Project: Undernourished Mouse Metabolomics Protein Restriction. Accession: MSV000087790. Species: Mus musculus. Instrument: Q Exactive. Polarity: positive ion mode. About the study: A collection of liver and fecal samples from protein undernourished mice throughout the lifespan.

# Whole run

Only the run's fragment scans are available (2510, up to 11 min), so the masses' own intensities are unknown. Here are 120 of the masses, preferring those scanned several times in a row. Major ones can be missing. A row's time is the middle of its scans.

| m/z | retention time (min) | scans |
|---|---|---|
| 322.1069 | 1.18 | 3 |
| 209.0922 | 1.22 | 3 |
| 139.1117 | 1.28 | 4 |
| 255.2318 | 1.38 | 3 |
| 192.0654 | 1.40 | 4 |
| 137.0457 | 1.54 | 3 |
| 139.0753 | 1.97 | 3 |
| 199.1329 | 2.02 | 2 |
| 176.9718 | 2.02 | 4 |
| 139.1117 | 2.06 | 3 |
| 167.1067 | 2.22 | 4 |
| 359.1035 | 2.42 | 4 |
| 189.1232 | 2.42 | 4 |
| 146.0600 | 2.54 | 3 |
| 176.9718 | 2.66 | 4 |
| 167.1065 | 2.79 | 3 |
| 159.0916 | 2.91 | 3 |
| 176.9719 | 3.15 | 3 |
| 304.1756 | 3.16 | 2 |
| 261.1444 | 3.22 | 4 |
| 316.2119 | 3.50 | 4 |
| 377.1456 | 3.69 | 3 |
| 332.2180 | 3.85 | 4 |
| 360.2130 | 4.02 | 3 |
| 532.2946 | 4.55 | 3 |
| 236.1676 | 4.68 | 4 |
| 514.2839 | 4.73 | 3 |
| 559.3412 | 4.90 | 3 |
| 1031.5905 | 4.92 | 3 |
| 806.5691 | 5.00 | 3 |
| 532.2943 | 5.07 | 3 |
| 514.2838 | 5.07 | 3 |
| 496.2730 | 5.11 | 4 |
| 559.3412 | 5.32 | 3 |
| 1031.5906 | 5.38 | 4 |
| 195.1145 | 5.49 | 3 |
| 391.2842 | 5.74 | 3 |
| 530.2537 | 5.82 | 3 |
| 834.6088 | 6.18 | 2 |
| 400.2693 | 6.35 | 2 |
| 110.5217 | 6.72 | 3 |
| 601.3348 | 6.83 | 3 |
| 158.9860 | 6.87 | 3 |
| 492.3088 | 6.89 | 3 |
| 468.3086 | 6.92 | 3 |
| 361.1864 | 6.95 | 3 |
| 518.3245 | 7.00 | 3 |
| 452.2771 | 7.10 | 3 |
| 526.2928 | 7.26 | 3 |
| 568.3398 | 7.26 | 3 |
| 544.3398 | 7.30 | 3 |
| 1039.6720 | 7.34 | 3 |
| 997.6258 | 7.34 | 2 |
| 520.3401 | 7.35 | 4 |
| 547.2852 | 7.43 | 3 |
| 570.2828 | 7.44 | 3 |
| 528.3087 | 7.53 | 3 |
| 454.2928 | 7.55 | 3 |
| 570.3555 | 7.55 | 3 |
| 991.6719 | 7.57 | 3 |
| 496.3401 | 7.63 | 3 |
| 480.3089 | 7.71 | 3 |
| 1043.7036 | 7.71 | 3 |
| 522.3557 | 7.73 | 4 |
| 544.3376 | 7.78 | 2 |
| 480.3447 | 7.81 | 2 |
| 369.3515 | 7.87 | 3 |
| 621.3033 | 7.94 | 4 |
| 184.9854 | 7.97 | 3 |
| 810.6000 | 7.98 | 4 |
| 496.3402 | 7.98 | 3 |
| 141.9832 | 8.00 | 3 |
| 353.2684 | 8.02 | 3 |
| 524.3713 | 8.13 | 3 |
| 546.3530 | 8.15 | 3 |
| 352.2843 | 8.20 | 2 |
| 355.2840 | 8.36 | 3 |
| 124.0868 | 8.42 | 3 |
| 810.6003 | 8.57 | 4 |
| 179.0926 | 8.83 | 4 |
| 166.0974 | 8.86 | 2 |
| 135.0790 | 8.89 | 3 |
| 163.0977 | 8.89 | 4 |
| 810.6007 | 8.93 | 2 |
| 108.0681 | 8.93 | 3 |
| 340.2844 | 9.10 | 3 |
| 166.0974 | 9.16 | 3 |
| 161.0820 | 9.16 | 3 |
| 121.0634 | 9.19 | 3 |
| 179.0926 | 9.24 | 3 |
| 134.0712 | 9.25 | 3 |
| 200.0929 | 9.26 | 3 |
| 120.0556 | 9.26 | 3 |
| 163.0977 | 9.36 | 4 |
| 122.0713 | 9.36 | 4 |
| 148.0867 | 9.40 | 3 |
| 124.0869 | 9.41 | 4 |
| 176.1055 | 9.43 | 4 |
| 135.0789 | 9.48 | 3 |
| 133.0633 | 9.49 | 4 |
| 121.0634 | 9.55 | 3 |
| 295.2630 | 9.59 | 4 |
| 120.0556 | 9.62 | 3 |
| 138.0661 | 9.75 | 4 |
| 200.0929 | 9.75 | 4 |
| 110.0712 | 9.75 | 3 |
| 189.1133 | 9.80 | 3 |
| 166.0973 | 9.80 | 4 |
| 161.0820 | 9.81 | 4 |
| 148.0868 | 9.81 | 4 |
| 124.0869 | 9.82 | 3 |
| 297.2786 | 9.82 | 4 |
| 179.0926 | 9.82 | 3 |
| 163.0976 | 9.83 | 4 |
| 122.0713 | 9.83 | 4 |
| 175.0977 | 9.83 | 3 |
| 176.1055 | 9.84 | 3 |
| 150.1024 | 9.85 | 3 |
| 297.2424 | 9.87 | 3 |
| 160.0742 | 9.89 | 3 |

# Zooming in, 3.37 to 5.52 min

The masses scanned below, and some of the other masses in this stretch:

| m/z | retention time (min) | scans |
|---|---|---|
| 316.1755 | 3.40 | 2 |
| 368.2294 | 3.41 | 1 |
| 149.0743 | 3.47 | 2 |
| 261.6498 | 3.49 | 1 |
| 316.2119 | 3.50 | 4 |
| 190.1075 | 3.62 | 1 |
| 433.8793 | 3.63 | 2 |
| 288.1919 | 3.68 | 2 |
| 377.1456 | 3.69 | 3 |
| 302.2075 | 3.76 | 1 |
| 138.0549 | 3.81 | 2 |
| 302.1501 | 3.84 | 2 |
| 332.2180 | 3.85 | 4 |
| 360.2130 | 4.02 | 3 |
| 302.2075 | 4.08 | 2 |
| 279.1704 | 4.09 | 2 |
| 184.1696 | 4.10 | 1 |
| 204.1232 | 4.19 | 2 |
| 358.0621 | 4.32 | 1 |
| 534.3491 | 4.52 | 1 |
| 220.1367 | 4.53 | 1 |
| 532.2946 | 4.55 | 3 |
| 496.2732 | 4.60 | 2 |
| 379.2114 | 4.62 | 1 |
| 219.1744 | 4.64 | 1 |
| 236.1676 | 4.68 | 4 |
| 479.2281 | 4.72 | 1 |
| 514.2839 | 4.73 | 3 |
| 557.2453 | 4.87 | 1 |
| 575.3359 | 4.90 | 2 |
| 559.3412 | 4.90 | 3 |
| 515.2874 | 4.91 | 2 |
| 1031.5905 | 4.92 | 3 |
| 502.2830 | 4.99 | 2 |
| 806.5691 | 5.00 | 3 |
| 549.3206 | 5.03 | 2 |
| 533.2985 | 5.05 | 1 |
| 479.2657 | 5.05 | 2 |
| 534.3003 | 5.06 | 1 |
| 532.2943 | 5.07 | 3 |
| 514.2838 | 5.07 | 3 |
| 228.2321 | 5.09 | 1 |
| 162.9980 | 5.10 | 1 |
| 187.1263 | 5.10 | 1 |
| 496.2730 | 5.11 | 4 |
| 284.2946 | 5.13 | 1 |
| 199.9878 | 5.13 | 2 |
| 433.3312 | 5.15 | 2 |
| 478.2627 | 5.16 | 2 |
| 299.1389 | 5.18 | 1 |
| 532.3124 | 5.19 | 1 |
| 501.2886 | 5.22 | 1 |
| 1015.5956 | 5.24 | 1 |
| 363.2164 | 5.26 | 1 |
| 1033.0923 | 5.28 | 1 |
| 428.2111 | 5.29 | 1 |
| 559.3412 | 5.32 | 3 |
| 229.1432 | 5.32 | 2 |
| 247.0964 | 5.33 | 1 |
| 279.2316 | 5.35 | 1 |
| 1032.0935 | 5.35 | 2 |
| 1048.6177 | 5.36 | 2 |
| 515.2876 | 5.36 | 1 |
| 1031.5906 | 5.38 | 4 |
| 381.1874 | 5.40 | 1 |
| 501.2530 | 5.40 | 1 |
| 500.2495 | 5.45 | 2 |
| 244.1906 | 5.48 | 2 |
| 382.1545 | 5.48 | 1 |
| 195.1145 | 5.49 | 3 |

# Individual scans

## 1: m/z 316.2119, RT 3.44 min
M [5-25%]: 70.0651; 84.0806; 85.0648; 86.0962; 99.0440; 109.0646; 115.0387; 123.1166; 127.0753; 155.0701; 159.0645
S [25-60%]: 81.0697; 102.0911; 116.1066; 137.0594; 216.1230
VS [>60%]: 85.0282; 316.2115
Lipid: CAR 9:1;O (C16H29NO5, [M+H]+). The places of the oxygens and of any double bond are not determined.
Peak formulas, by exact mass:
316.2115: C16H30NO5+ (precursor)
216.1230: C10H18NO4+
159.0645: C7H11O4+
155.0701: C8H11O3+
137.0594: C8H9O2+
127.0753: C7H11O2+
123.1166: C9H15+
116.1066: C6H14NO+
115.0387: C5H7O3+
109.0646: C7H9O+
102.0911: C5H12NO+
99.0440: C5H7O2+
86.0962: C5H12N+
85.0648: C5H9O+
85.0282: C4H5O2+
84.0806: C5H10N+
81.0697: C6H9+
70.0651: C4H8N+

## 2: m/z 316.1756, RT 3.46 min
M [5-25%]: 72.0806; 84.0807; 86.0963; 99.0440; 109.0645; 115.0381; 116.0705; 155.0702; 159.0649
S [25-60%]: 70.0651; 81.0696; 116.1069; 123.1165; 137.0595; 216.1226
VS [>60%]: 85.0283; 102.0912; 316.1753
Lipid: CAR 8:2;O2 (C15H25NO6, [M+H]+). The places of the oxygens and of any double bond are not determined.
Peak formulas, by exact mass:
316.1753: C15H26NO6+ (precursor)
216.1226: C10H18NO4+
159.0649: C7H11O4+
155.0702: C8H11O3+
137.0595: C8H9O2+
123.1165: C9H15+
116.1069: C6H14NO+
116.0705: C5H10NO2+
115.0381: C5H7O3+
109.0645: C7H9O+
102.0912: C5H12NO+
99.0440: C5H7O2+
86.0963: C5H12N+
85.0283: C4H5O2+
84.0807: C5H10N+
81.0696: C6H9+
72.0806: C4H10N+
70.0651: C4H8N+

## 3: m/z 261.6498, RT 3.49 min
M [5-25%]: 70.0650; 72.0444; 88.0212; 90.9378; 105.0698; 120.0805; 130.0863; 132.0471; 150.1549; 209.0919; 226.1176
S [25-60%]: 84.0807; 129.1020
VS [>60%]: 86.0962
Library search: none. No formula scored well.

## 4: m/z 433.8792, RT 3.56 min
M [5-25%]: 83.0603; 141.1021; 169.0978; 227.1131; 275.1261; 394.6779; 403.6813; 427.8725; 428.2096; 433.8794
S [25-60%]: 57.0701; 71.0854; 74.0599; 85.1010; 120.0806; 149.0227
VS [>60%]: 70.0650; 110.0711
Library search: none. No formula scored well. By mass alone: 149.0227 C8H5O3+, 141.1021 C7H13N2O+, 120.0806 C8H10N+, 110.0711 C5H8N3+, 85.1010 C6H13+, 83.0603 C4H7N2+, 74.0599 C3H8NO+, 71.0854 C5H11+, 70.0650 C4H8N+, 57.0701 C4H9+.

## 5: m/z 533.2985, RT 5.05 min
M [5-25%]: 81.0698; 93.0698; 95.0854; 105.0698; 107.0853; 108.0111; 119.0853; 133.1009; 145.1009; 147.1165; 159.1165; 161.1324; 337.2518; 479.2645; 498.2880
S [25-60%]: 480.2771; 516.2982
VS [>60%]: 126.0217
Ion C26H46NO8S+, likely [M+H]+ of C26H45NO8S; structure open. What was isolated is the M+1 isotope of that ion. Estimated probability 0.71.

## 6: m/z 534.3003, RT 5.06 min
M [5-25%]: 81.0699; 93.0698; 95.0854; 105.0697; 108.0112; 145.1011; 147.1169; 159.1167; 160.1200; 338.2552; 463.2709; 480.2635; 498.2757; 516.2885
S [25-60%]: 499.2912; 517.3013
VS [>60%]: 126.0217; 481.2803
Ion formula probably C26H46NO8S+. What was isolated is the M+2 isotope of that ion.

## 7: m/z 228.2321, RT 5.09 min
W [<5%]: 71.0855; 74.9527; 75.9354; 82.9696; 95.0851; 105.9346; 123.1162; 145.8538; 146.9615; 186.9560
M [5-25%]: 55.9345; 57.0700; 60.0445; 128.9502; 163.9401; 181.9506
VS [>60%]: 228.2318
Tentatively N-dodecylacetamide, CCCCCCCCCCCCNC(C)=O or a related isomer (C14H29NO, [M+H]+).

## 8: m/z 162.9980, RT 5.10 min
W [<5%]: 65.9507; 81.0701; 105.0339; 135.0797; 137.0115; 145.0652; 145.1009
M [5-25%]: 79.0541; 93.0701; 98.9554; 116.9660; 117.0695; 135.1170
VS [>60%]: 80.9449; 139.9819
Reads as inorganic or metal-containing ion. Estimated probability 0.80.

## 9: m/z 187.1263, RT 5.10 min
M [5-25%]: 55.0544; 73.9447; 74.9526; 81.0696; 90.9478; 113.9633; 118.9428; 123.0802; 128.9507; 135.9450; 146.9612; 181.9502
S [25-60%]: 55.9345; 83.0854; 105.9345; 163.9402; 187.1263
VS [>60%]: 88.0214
Reads as inorganic or metal-containing ion. A better scan would help confirm this. Estimated probability 0.78.

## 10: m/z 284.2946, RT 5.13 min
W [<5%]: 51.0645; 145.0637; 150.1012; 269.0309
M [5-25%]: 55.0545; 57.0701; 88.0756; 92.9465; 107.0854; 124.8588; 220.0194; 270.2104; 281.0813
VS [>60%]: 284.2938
Ion C18H38NO+, likely [M+H]+ of C18H37NO; structure open.

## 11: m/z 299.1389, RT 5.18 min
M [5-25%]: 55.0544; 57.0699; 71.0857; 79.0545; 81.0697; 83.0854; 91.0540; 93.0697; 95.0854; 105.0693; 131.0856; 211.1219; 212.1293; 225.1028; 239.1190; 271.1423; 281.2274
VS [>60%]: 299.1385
Ion formula probably C17H19N2O3+. Estimated probability 0.87.
Peak formulas, by exact mass:
299.1385: C17H19N2O3+ (precursor)
225.1028: C14H13N2O+ (loss of C3H6O2)
211.1219: C14H15N2+ (loss of C3H4O3)
131.0856: C10H11+
105.0693: C8H9+
95.0854: C7H11+
93.0697: C7H9+
91.0540: C7H7+
83.0854: C6H11+
81.0697: C6H9+
79.0545: C6H7+
71.0857: C5H11+
57.0699: C4H9+
55.0544: C4H7+

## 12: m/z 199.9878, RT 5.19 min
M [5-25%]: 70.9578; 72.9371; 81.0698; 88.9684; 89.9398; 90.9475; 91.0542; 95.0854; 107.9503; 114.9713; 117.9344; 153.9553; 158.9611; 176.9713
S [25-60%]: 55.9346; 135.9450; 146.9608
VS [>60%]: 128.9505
Reads as inorganic or metal-containing ion. Estimated probability 0.80.

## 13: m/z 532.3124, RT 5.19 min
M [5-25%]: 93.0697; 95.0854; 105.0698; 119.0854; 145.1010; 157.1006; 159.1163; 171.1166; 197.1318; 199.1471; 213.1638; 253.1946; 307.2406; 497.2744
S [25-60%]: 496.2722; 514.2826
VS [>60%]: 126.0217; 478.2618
Ion C26H47N2O7S+, likely [M+NH4]+ of C26H43NO7S; structure open. Estimated probability 0.88. Likely class: Steroids and steroid derivatives. What was isolated is the M+1 isotope of that ion.

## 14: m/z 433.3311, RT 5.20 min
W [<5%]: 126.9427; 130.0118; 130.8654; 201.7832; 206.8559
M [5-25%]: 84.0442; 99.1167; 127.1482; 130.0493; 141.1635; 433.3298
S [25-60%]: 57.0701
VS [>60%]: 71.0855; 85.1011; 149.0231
Ion C27H45O4+, likely [M+H]+ of C27H44O4; structure open. Estimated probability 0.91.
Peak formulas, by exact mass:
433.3298: C27H45O4+ (precursor)
149.0231: C8H5O3+
141.1635: C10H21+
127.1482: C9H19+
99.1167: C7H15+
85.1011: C6H13+
71.0855: C5H11+
57.0701: C4H9+
Possible structures for C27H44O4 [M+H]+ (probability):
CC(C)CCCCCCCOC(=O)c1ccccc1C(=O)OCCCCCCC(C)C, p=0.14
2-O-decyl 1-O-nonyl benzene-1,2-dicarboxylate, CCCCCCCCCCOC(=O)c1ccccc1C(=O)OCCCCCCCCC, p=0.09
other, p=0.77

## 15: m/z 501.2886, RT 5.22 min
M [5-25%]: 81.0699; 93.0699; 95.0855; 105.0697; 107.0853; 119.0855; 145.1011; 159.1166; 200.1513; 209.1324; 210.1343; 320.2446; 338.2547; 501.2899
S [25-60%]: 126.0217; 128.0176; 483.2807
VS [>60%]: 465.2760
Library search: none. No formula scored well. By mass alone: 159.1166 C12H15+, 145.1011 C11H13+, 119.0855 C9H11+, 107.0853 C8H11+, 105.0697 C8H9+, 95.0855 C7H11+, 93.0699 C7H9+, 81.0699 C6H9+.

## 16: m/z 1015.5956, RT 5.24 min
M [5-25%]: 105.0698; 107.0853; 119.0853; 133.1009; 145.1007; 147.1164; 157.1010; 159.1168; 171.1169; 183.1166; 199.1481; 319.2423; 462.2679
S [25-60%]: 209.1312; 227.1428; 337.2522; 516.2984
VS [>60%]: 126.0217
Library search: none. No formula scored well. By mass alone: 171.1169 C13H15+, 159.1168 C12H15+, 157.1010 C12H13+, 147.1164 C11H15+, 145.1007 C11H13+, 133.1009 C10H13+, 119.0853 C9H11+, 107.0853 C8H11+, 105.0698 C8H9+.

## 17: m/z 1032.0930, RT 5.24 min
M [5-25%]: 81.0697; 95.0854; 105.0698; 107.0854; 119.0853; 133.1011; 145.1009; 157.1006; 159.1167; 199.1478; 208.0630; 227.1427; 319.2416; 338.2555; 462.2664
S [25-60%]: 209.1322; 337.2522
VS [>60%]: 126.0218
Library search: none. No formula scored well. By mass alone: 159.1167 C12H15+, 157.1006 C12H13+, 145.1009 C11H13+, 133.1011 C10H13+, 119.0853 C9H11+, 107.0854 C8H11+, 105.0698 C8H9+, 95.0854 C7H11+, 81.0697 C6H9+.

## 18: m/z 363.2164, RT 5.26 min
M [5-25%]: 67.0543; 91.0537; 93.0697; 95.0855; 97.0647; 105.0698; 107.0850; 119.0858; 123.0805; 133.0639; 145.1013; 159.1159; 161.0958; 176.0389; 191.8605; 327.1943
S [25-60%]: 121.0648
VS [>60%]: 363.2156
Likely Hydrocortisone, CC12CCC(=O)C=C1CCC1C2C(O)CC2(C)C1CCC2(O)C(=O)CO or a close isomer (C21H30O5, [M+H]+). Estimated probability 0.72. Likely class: Steroids and steroid derivatives.
Peak formulas, by exact mass:
363.2156: C21H31O5+ (precursor)
327.1943: C21H27O3+ (loss of 2 H2O)
161.0958: C11H13O+
159.1159: C12H15+
145.1013: C11H13+
133.0639: C9H9O+
123.0805: C8H11O+
121.0648: C8H9O+
119.0858: C9H11+
107.0850: C8H11+
105.0698: C8H9+
97.0647: C6H9O+
95.0855: C7H11+
93.0697: C7H9+
91.0537: C7H7+
67.0543: C5H7+
Possible structures for C21H30O5 [M+H]+ (probability):
Hydrocortisone, CC12CCC(=O)C=C1CCC1C2C(O)CC2(C)C1CCC2(O)C(=O)CO, p=0.31
18-hydroxycorticosterone, CC12CCC(=O)C=C1CCC1C2C(O)CC2(CO)C(C(=O)CO)CCC12, p=0.11
CC12CCC(=O)C=C1CCC1C2C(O)CC2(C)C(C(O)C(=O)O)CCC12, p=0.09
CC12CCC(=O)C=C1CCC(C1CCC(O)(C(=O)CO)C1(C)C)C2C=O, p=0.08
CC1CC2C3CCC4=CC(=O)CCC4(C)C3C(O)CC2(C)C1(O)C(=O)O, p=0.07
other, p=0.34

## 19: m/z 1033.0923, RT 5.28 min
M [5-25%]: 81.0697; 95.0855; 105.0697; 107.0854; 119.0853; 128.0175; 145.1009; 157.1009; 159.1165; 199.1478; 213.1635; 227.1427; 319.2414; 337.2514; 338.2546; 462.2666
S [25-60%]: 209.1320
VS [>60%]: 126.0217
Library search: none. No formula scored well. By mass alone: 159.1165 C12H15+, 157.1009 C12H13+, 145.1009 C11H13+, 119.0853 C9H11+, 107.0854 C8H11+, 105.0697 C8H9+, 95.0855 C7H11+, 81.0697 C6H9+.

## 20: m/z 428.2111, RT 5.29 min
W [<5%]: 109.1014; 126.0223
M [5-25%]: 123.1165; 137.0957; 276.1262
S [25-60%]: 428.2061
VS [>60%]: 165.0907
Ion C21H34NO6S+, likely [M+H]+ of C21H33NO6S; structure open. Estimated probability 0.82.
Peak formulas, by exact mass:
428.2061: C21H34NO6S+ (precursor)
276.1262: C12H22NO4S+
165.0907: C10H13O2+
137.0957: C9H13O+
126.0223: C2H8NO3S+
123.1165: C9H15+
109.1014: C8H13+
Possible structures for C21H33NO6S [M+H]+ (probability):
Cc1c(C)c2c(c(C)c1O)CCC(C)(CCCC(C)C(=O)NCCS(=O)(=O)O)O2 (in silico), p=0.18
other, p=0.82

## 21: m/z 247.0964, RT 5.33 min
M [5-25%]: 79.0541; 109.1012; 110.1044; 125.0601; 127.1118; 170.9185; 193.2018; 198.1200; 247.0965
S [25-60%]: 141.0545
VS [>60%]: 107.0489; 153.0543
Tentatively 2-[(2-hydroxyphenyl)methyl]-5-methoxybenzene-1,3-diol, COc1cc(O)c(Cc2ccccc2O)c(O)c1 (C14H14O4, [M+H]+). Estimated probability 0.58.
Peak formulas, by exact mass:
247.0965: C14H15O4+ (precursor)
153.0543: C8H9O3+ (loss of C6H6O)
141.0545: C7H9O3+
125.0601: C7H9O2+
107.0489: C7H7O+
79.0541: C6H7+
Possible structures for C14H14O4 [M+H]+ (probability):
2-[(2-hydroxyphenyl)methyl]-5-methoxybenzene-1,3-diol, COc1cc(O)c(Cc2ccccc2O)c(O)c1, p=0.58
4-[(2-hydroxyphenyl)methyl]-5-methoxybenzene-1,3-diol, COc1cc(O)cc(O)c1Cc1ccccc1O, p=0.14
other, p=0.28

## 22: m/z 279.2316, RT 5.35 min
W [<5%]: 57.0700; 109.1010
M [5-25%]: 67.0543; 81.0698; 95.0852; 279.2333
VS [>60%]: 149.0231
Ion formula C18H31O2+; adduct and structure open. Some main peaks are unassigned, so the spectrum may be mixed.

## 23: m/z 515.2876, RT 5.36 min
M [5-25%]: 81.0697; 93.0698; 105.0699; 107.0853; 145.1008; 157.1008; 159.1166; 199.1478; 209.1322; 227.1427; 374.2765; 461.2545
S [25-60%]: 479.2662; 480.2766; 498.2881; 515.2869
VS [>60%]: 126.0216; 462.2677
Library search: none. No formula scored well. Mass differences fit 2 H2O to 479.2662, 3 H2O to 461.2545. By mass alone: 159.1166 C12H15+, 157.1008 C12H13+, 145.1008 C11H13+, 107.0853 C8H11+, 105.0699 C8H9+, 93.0698 C7H9+, 81.0697 C6H9+.

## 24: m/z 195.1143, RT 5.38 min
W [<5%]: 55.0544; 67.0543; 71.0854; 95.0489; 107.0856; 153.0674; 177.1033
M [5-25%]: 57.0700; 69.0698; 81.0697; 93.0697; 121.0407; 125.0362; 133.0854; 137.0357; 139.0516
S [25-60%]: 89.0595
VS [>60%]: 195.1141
Ion formula C8H20O3P+; adduct and structure open. Estimated probability 0.92. Likely class: Organic phosphonic acids and derivatives.
Peak formulas, by exact mass:
195.1141: C8H20O3P+ (precursor)
153.0674: C5H14O3P+ (loss of C3H6)
139.0516: C4H12O3P+ (loss of C4H8)
137.0357: C4H10O3P+ (loss of C4H10)
125.0362: C3H10O3P+ (loss of C5H10)
107.0856: C8H11+
93.0697: C7H9+
81.0697: C6H9+
71.0854: C5H11+
69.0698: C5H9+
67.0543: C5H7+
57.0700: C4H9+
55.0544: C4H7+

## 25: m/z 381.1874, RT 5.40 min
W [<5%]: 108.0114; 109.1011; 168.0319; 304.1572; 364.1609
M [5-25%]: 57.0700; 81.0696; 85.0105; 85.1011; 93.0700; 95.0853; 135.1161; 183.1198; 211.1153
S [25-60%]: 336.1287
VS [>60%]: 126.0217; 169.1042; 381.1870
Ion formula probably C18H30NaO7+. Another ion of the same compound would help confirm this. Some main peaks are unassigned, so the spectrum may be mixed.

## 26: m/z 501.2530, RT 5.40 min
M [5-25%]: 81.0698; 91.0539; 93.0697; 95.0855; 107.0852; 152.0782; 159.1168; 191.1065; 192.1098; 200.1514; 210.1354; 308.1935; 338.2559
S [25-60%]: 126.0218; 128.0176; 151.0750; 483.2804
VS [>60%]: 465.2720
Ion formula probably C24H38NO10+. What was isolated is the M+1 isotope of that ion.

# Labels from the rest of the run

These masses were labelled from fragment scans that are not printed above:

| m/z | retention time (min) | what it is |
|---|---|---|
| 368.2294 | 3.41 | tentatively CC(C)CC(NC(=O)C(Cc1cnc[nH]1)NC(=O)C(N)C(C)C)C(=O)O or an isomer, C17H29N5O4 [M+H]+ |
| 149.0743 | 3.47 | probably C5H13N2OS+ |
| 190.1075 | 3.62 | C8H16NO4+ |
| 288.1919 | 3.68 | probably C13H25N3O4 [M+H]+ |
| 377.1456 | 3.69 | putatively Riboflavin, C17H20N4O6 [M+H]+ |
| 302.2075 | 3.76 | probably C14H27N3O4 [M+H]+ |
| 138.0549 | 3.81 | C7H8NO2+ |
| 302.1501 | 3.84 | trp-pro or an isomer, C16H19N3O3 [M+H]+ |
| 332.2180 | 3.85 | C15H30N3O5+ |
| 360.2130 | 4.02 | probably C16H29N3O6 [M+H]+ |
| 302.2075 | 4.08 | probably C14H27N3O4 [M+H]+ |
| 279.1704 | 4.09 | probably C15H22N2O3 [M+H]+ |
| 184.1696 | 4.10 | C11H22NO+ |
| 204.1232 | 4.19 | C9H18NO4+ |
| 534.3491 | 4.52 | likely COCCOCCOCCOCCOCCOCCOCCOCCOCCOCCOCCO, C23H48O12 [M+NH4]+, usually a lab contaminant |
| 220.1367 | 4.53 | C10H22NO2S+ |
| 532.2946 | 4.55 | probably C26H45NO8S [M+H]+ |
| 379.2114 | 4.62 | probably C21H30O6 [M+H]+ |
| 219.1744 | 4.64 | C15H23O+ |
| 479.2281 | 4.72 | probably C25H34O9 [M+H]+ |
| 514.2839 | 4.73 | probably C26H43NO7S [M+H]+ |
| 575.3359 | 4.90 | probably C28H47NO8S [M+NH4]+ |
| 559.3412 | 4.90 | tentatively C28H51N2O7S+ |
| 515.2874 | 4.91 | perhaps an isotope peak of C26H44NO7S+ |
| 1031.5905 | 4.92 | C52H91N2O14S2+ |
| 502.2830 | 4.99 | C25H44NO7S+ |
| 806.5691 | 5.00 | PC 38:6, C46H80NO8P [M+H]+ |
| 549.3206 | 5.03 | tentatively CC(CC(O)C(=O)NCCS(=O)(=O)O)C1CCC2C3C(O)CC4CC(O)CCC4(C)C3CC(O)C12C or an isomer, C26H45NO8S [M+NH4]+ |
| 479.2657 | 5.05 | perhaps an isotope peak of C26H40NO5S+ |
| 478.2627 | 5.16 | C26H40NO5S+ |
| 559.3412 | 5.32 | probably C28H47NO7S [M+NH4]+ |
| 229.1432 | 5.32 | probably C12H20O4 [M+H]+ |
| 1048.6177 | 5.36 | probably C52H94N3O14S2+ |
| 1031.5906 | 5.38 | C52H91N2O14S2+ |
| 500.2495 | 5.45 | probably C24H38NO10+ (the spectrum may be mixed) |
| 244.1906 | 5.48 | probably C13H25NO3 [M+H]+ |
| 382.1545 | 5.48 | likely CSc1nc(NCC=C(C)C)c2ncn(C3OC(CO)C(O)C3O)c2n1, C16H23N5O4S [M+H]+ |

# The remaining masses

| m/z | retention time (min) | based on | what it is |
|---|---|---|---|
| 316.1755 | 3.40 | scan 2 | CAR 8:2;O2, C15H25NO6 [M+H]+ |
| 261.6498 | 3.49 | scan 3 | no label |
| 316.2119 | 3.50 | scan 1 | CAR 9:1;O, C16H29NO5 [M+H]+ |
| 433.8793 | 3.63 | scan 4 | no label |
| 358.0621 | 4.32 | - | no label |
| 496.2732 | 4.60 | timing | probably [M+H-2H2O]+ of the molecule that gives 532.2946 (C26H45NO8S) |
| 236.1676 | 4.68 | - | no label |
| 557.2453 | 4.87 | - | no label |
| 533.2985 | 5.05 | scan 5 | perhaps an isotope peak of C26H46NO8S+ |
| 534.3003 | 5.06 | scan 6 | perhaps an isotope peak of C26H46NO8S+ |
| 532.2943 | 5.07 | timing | probably [M+H]+ of the molecule that gives 549.3206 (C26H45NO8S) |
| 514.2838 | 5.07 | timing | probably [M+H-H2O]+ of the molecule that gives 549.3206 (C26H45NO8S) |
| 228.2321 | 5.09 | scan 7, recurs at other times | tentatively N-dodecylacetamide or an isomer, C14H29NO [M+H]+, usually a lab contaminant (perhaps background, or a peak's tail) |
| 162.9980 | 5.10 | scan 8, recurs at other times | probably an inorganic or metal-containing ion (perhaps background, or a peak's tail) |
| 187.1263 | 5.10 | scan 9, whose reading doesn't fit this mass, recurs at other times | no label (perhaps background, or a peak's tail) |
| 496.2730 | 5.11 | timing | probably [M+H-2H2O]+ of the molecule that gives 549.3206 (C26H45NO8S) |
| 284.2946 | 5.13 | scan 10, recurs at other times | probably C18H37NO [M+H]+ (perhaps background, or a peak's tail) |
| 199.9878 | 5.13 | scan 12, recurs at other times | probably an inorganic or metal-containing ion (perhaps background, or a peak's tail) |
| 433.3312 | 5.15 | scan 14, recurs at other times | probably C27H44O4 [M+H]+ (perhaps background, or a peak's tail) |
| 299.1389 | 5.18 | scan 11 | tentatively C17H19N2O3+ |
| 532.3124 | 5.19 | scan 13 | perhaps an isotope peak of C26H47N2O7S+ |
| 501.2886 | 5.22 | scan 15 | no label |
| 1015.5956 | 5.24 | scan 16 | no label |
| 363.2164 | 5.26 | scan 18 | likely Hydrocortisone or an isomer, C21H30O5 [M+H]+ |
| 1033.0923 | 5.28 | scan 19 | no label |
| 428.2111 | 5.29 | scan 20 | probably C21H33NO6S [M+H]+ |
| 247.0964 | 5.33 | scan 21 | tentatively 2-[(2-hydroxyphenyl)methyl]-5-methoxybenzene-1,3-diol, C14H14O4 [M+H]+ |
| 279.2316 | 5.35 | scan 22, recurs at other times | probably C18H31O2+ (the spectrum may be mixed) (perhaps background, or a peak's tail) |
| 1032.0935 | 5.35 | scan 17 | no label |
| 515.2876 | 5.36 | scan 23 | no label |
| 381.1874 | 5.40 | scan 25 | tentatively C18H30NaO7+ (the spectrum may be mixed) |
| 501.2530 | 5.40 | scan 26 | perhaps an isotope peak of C24H38NO10+ |
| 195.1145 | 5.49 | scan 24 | C8H20O3P+ |

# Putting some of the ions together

- At 4.55 min, 2 masses probably come from one molecule, C26H45NO8S: 532.2946 [M+H]+ and 496.2732 [M+H-2H2O]+.
- At 5.03 min, 4 masses probably come from one molecule, tentatively CC(CC(O)C(=O)NCCS(=O)(=O)O)C1CCC2C3C(O)CC4CC(O)CCC4(C)C3CC(O)C12C or an isomer (C26H45NO8S): 549.3206 [M+NH4]+, 532.2943 [M+H]+, 514.2838 [M+H-H2O]+ and 496.2730 [M+H-2H2O]+.